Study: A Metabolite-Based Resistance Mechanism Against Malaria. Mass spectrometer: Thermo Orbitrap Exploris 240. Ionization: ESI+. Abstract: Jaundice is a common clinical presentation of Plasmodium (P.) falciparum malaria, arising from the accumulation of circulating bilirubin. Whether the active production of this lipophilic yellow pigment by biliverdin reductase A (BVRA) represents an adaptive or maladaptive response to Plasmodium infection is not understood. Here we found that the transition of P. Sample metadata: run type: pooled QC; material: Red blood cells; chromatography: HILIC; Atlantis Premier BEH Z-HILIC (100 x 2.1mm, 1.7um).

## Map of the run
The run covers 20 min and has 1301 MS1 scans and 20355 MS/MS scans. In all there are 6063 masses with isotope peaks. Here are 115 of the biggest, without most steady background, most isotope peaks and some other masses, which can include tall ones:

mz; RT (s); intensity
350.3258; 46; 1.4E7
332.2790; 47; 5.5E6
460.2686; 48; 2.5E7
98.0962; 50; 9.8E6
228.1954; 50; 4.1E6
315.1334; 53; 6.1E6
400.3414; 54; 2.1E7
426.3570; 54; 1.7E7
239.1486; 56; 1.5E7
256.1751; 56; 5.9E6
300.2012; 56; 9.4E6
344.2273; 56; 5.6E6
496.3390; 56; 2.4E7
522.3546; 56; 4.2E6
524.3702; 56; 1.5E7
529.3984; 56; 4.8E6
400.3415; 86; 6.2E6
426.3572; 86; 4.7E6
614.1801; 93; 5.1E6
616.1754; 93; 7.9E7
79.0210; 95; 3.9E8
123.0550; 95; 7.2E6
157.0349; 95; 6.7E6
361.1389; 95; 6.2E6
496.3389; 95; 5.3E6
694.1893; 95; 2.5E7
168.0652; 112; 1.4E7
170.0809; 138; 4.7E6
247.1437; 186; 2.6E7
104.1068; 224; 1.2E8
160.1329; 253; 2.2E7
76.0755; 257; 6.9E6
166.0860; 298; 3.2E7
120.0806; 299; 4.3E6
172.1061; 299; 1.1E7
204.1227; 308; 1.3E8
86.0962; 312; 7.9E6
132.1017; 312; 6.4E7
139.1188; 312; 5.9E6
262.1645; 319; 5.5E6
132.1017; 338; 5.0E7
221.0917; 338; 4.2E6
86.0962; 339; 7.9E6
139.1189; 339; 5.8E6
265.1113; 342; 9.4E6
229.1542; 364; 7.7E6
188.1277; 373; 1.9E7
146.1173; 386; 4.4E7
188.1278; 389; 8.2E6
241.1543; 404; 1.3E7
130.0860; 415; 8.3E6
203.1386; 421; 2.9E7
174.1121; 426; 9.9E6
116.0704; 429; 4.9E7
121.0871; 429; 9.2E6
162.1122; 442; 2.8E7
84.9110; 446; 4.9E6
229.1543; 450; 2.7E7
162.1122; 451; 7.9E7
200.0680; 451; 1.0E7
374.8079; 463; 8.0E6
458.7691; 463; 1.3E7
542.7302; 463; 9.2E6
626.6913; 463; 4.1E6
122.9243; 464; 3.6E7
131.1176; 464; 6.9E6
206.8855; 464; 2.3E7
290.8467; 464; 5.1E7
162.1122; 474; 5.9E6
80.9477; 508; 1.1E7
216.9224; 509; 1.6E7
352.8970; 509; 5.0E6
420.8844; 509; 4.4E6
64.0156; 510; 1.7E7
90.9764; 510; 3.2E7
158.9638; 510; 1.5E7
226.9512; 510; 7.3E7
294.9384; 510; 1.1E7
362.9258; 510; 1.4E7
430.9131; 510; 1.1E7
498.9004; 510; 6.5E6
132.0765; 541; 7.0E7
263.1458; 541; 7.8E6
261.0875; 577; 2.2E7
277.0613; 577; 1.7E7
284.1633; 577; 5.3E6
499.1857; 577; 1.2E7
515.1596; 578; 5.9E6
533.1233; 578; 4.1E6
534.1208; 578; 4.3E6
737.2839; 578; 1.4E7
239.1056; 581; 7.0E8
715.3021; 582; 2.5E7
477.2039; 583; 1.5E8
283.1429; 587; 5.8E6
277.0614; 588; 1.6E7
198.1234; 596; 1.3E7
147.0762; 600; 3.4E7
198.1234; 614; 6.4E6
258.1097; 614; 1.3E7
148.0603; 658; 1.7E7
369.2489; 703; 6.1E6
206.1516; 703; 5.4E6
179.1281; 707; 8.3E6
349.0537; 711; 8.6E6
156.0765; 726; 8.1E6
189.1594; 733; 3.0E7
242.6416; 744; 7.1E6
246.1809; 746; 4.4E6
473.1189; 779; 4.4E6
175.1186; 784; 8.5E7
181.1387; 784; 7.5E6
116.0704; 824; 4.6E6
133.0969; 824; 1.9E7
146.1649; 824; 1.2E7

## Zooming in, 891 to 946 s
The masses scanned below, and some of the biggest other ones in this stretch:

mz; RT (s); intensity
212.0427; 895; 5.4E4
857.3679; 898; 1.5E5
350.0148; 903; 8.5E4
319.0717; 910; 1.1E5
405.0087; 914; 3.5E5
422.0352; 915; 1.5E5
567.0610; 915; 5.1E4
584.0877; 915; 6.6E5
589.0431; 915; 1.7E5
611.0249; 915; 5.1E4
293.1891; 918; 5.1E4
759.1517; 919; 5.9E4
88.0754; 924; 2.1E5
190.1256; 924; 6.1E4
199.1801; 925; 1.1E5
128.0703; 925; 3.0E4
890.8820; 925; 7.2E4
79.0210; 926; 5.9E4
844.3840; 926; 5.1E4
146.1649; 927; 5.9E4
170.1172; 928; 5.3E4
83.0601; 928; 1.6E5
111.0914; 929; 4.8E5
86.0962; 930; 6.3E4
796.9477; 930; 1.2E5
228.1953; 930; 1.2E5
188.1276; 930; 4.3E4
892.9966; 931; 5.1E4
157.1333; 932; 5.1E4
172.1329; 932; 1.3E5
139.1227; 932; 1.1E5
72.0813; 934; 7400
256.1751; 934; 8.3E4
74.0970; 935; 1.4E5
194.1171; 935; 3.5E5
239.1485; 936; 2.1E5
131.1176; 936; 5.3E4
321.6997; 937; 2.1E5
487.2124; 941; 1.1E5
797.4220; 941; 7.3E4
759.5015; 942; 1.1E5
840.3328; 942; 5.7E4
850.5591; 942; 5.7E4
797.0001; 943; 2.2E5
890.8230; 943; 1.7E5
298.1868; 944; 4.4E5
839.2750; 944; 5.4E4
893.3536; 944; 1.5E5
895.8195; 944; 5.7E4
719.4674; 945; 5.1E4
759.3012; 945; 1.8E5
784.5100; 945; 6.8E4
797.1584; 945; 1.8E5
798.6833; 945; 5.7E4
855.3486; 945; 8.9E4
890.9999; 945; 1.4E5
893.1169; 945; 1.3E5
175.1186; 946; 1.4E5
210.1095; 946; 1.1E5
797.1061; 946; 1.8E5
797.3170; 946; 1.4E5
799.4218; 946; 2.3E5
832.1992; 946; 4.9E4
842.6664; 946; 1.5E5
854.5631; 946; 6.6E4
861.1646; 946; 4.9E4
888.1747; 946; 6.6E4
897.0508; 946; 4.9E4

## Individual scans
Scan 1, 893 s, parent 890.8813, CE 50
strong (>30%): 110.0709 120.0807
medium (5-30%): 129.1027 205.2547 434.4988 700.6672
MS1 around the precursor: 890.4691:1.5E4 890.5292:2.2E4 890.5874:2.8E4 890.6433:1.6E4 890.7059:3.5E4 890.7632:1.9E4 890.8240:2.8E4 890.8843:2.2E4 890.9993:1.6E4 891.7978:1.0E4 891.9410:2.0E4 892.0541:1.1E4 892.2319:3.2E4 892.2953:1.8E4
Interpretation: No confident match or formula. The spectrum may be mixed.

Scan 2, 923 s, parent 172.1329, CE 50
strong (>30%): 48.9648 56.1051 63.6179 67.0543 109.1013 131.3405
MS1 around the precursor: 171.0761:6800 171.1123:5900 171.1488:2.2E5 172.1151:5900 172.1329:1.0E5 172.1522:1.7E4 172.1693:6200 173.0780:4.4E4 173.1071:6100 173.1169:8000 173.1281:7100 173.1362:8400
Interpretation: Composition C9H18NO2+; not identified further. Estimated probability 0.99.
Peak assignments: 67.0543 = C5H7+ (C4H11NO2 lost) | 109.1013 = C8H13+ (CH5NO2 lost)

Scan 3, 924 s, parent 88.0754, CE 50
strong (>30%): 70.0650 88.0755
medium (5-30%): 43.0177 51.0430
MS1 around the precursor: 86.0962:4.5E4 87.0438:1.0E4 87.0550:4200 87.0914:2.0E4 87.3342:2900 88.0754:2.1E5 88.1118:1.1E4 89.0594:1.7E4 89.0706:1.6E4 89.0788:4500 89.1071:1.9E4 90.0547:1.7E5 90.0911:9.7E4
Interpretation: C4H10NO+; most likely C4H9NO as [M+H]+. No structure assigned. Estimated probability 0.79.
Possible structures for C4H9NO [M+H]+ (probability): 3-aminobut-3-en-2-ol, C=C(N)C(C)O (7%) | 2-(1-Aziridinyl)ethanol, OCCN1CC1 (5%) | not listed (88%)
Peak assignments: 43.0177 = C2H3O+ (C2H7N lost) | 70.0650 = C4H8N+ (H2O lost) | 88.0755 = precursor

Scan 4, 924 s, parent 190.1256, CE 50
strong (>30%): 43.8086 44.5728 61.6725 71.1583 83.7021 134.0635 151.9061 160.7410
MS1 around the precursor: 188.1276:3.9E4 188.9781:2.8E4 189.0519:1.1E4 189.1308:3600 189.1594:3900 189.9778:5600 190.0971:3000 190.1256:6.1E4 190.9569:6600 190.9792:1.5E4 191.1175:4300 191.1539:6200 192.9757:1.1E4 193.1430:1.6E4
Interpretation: Composition C9H20NOS+; not identified further. This scan alone may not settle the call. Much of the strong signal is not assigned to this ion.

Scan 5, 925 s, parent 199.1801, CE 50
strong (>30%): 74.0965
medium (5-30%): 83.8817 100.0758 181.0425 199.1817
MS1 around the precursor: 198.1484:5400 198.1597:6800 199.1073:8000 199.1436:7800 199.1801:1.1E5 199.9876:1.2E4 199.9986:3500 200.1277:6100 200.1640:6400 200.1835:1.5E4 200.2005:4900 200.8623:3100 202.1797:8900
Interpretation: C11H23N2O+; most likely C11H22N2O as [M+H]+. No structure assigned. Estimated probability 0.78. Class: Organic carbonic acids and derivatives.
Possible structures for C11H22N2O [M+H]+ (probability): 3-cyclohexyl-1,1-diethylurea, CCN(CC)C(=O)NC1CCCCC1 (37%) | not listed (63%)
Peak assignments: 74.0965 = C4H12N+ (C7H11NO lost) | 100.0758 = C5H10NO+ (C6H13N lost) | 199.1817 = precursor

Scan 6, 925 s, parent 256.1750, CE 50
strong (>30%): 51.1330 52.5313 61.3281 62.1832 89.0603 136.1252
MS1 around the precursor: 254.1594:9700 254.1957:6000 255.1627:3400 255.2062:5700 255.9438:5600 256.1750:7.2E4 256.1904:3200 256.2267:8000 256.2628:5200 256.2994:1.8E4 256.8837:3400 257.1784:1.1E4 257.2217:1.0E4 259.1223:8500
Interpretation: Composition C10H26NO6+; not identified further. This ion alone may not settle the call. Much of the strong signal is not assigned to this ion.

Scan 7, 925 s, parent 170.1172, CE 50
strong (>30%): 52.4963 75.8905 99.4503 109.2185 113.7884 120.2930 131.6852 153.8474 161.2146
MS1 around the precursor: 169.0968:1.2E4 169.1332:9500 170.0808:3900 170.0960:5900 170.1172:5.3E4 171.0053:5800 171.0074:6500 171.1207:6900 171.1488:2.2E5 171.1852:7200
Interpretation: Composition C9H16NO2+; not identified further. This scan alone may not settle the call. Much of the strong signal is not assigned to this ion.

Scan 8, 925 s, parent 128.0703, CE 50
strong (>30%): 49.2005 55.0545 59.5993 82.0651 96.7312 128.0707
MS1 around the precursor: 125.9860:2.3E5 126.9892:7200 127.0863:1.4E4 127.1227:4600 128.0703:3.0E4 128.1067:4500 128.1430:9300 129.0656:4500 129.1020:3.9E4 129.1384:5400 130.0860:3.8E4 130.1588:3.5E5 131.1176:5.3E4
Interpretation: Composition C6H10NO2+; not identified further.

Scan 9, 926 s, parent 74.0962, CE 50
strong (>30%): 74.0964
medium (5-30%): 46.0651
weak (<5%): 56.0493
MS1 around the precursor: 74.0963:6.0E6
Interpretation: Composition C4H12N+; not identified further. Estimated probability 1.00. Class: Organonitrogen compounds. Possibly formed in the source.
Peak assignments: 46.0651 = C2H8N+ (C2H4 lost) | 74.0964 = precursor

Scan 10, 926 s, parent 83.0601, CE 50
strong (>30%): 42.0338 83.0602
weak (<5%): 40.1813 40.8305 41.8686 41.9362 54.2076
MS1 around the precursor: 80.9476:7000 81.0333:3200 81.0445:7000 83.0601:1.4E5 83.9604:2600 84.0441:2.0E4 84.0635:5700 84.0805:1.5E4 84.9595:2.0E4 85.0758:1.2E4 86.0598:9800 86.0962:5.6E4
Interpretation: Composition C4H7N2+; not identified further. This scan alone may not settle the call. Estimated probability 0.94.
Peak assignments: 42.0338 = C2H4N+ (C2H3N lost) | 83.0602 = precursor

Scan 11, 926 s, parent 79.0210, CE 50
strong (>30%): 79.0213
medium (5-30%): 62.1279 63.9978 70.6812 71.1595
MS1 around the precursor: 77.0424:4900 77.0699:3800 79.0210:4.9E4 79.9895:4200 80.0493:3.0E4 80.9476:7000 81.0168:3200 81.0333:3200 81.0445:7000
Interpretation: Composition C2H7OS+; not identified further. This scan alone may not settle the call.

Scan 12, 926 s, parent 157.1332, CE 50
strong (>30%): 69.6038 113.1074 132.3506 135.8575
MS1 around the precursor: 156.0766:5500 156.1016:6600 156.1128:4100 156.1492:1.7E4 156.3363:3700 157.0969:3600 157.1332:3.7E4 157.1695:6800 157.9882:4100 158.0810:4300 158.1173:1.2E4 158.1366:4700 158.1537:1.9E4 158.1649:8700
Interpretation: Ion formula probably C8H17N2O+. Much of the strong signal is not assigned to this ion.

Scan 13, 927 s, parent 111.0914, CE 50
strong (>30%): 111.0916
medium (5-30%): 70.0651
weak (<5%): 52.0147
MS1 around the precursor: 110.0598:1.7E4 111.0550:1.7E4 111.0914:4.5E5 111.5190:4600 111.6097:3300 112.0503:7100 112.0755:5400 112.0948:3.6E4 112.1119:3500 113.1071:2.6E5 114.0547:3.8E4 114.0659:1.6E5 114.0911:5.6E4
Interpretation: Composition C6H11N2+; not identified further. This scan alone may not settle the call. Estimated probability 0.97.
Peak assignments: 70.0651 = C4H8N+ (C2H3N lost) | 111.0916 = precursor

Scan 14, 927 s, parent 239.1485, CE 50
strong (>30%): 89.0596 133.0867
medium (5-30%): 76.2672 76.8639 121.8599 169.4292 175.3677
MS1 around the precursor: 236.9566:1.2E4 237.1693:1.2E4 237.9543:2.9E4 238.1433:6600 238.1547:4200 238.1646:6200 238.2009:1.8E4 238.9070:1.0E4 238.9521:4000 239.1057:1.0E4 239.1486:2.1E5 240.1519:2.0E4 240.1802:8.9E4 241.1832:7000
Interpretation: Composition C10H23O6+; not identified further. This scan alone may not settle the call. Estimated probability 0.97.
Possible structures for C10H22O6 [M+H]+ (probability): pentaethylene glycol, OCCOCCOCCOCCOCCO (41%) | not listed (59%)
Peak assignments: 89.0596 = C4H9O2+ (C6H14O4 lost) | 133.0867 = C6H13O3+ (C4H10O3 lost)

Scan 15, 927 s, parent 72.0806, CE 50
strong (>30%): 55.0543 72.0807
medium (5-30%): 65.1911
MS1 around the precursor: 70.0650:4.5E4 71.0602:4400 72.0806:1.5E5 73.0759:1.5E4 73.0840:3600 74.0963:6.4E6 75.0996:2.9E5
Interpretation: Composition C4H10N+; not identified further. This scan alone may not settle the call. Estimated probability 0.98.
Peak assignments: 55.0543 = C4H7+ (NH3 lost) | 72.0807 = precursor

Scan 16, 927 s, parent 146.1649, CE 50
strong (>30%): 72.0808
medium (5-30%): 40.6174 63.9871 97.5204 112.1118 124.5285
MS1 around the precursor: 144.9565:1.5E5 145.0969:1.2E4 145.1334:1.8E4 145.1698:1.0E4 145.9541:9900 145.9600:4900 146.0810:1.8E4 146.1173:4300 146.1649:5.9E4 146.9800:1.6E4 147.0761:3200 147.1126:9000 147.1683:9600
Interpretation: C7H20N3+; most likely C7H19N3 as [M+H]+. No structure assigned. Estimated probability 0.84. Class: Organonitrogen compounds.
Peak assignments: 72.0808 = C4H10N+ (C3H10N2 lost)

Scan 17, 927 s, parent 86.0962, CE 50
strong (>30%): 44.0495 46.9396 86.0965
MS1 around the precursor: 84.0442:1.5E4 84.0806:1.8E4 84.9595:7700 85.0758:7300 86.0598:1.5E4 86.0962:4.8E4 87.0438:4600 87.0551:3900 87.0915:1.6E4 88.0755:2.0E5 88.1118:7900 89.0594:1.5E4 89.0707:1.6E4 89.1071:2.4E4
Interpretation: C5H12N+; most likely C5H11N as [M+H]+. No structure assigned. This scan alone may not settle the call. Estimated probability 0.71.
Possible structures for C5H11N [M+H]+ (probability): Piperidine, C1CCNCC1 (28%) | not listed (72%)
Peak assignments: 44.0495 = C2H6N+ (C3H6 lost) | 86.0965 = precursor

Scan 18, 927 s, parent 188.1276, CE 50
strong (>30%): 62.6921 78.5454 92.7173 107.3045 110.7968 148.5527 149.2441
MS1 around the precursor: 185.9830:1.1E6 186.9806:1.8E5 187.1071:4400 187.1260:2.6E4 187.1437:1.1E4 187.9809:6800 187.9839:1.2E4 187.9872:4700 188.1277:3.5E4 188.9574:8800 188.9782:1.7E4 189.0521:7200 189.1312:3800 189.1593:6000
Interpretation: Ion formula probably C9H18NO3+. This ion alone may not settle the call. Much of the strong signal is not assigned to this ion.

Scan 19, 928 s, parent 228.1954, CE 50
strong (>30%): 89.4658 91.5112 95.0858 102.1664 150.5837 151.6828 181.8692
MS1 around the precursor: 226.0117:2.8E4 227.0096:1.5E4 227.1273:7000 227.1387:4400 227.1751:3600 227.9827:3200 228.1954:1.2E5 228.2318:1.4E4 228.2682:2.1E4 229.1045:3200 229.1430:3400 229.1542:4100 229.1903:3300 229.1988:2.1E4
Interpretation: Composition C13H26NO2+; not identified further. This scan alone may not settle the call. Much of the strong signal is not assigned to this ion.

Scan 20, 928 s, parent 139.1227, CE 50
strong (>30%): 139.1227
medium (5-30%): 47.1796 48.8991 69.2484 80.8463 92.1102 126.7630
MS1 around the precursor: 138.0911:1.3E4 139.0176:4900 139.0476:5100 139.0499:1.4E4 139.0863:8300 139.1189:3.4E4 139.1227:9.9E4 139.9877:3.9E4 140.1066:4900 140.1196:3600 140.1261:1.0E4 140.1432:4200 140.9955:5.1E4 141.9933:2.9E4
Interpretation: Composition C8H15N2+; not identified further. This scan alone may not settle the call.

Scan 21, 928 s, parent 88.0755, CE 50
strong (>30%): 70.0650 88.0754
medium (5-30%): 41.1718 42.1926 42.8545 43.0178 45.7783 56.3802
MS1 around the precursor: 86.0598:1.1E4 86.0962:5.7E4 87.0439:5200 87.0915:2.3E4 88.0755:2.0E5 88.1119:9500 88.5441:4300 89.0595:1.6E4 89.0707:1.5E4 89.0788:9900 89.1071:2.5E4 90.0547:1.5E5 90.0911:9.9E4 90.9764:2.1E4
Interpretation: C4H10NO+; most likely C4H9NO as [M+H]+. No structure assigned. Estimated probability 0.88.
Possible structures for C4H9NO [M+H]+ (probability): Dimethylacetamide, CC(=O)N(C)C (24%) | 3-aminobutan-2-one, CC(=O)C(C)N (7%) | pyrrolidin-3-ol, OC1CCNC1 (4%) | 2-(1-Aziridinyl)ethanol, OCCN1CC1 (3%) | not listed (62%)
Peak assignments: 43.0178 = C2H3O+ (C2H7N lost) | 70.0650 = C4H8N+ (H2O lost) | 88.0754 = precursor

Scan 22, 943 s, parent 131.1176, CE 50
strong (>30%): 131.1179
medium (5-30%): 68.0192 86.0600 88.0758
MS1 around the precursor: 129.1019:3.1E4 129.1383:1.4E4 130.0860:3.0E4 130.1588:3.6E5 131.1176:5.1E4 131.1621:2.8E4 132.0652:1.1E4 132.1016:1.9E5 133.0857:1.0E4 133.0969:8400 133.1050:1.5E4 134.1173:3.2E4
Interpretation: C6H15N2O+; most likely C6H14N2O as [M+H]+. No structure assigned. Estimated probability 0.87.
Peak assignments: 86.0600 = C4H8NO+ (C2H7N lost) | 88.0758 = C4H10NO+ (C2H5N lost) | 131.1179 = precursor

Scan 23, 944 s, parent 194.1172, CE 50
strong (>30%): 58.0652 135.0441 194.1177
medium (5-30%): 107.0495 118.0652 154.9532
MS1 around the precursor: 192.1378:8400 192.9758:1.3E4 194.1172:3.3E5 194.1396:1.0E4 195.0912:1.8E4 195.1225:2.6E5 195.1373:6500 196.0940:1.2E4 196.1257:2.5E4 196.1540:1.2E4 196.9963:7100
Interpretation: Mass differences fit C3H9N to 135.0441.

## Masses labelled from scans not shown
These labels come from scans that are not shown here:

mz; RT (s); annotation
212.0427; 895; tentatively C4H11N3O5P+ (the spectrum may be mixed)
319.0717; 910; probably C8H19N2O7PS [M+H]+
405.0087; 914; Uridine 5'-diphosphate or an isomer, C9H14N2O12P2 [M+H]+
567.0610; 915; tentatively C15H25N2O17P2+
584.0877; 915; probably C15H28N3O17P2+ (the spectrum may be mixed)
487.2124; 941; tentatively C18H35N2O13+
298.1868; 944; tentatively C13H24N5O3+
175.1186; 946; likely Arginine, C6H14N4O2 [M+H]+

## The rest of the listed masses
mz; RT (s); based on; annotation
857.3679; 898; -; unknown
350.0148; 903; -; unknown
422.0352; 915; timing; probably [M+NH4]+ of the molecule that gives 405.0087 (Uridine 5'-diphosphate or an isomer)
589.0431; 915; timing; probably [M+Na]+ of the molecule that gives 584.0877 (C15H24N2O17P2)
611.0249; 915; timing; probably [M+2Na-H]+ of the molecule that gives 584.0877 (C15H24N2O17P2)
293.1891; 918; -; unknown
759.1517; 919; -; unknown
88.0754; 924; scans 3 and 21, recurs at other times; probably C4H9NO [M+H]+ (perhaps background, or a peak's tail)
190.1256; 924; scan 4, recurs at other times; probably C9H20NOS+ (the spectrum may be mixed) (perhaps background, or a peak's tail)
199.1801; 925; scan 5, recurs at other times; probably C11H22N2O [M+H]+ (perhaps background, or a peak's tail)
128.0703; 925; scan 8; probably C6H10NO2+
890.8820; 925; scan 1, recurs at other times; unknown (perhaps background, or a peak's tail)
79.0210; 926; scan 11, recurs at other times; probably C2H7OS+ (perhaps background, or a peak's tail)
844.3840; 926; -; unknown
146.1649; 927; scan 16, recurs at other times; probably C7H19N3 [M+H]+ (perhaps background, or a peak's tail)
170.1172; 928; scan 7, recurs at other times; probably C9H16NO2+ (the spectrum may be mixed) (perhaps background, or a peak's tail)
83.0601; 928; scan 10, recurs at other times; probably C4H7N2+ (perhaps background, or a peak's tail)
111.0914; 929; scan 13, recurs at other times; probably C6H11N2+ (perhaps background, or a peak's tail)
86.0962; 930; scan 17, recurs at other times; probably C5H11N [M+H]+ (perhaps background, or a peak's tail)
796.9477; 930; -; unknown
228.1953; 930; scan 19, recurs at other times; probably C13H26NO2+ (the spectrum may be mixed) (perhaps background, or a peak's tail)
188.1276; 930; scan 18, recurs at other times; tentatively C9H18NO3+ (the spectrum may be mixed) (perhaps background, or a peak's tail)
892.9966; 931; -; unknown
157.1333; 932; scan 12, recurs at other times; tentatively C8H17N2O+ (the spectrum may be mixed) (perhaps background, or a peak's tail)
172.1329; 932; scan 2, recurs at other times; C9H18NO2+ (perhaps background, or a peak's tail)
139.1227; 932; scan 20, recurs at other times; probably C8H15N2+ (perhaps background, or a peak's tail)
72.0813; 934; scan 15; probably C4H10N+
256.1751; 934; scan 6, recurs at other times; probably C10H26NO6+ (the spectrum may be mixed) (perhaps background, or a peak's tail)
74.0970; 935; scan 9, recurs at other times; C4H12N+ (perhaps background, or a peak's tail)
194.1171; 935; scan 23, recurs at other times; unknown (perhaps background, or a peak's tail)
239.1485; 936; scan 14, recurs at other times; probably C10H23O6+ (perhaps background, or a peak's tail)
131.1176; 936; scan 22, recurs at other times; probably C6H14N2O [M+H]+ (perhaps background, or a peak's tail)
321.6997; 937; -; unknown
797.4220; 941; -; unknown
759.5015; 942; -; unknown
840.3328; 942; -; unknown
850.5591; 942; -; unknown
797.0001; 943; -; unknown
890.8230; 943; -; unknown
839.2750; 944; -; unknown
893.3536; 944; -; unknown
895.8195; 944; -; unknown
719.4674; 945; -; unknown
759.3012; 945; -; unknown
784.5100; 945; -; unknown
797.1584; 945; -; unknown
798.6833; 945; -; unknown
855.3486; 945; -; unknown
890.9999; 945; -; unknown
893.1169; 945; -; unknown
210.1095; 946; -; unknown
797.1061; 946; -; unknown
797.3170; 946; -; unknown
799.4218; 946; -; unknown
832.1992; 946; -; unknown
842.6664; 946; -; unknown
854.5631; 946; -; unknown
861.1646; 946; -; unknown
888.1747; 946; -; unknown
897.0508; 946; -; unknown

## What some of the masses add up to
- At 914 s, 2 masses probably come from one molecule, Uridine 5'-diphosphate or an isomer (C9H14N2O12P2): 405.0087 [M+H]+ and 422.0352 [M+NH4]+.
- At 915 s, 3 masses probably come from one molecule, C15H24N2O17P2: 584.0877 [M+NH4]+, 589.0431 [M+Na]+ and 611.0249 [M+2Na-H]+.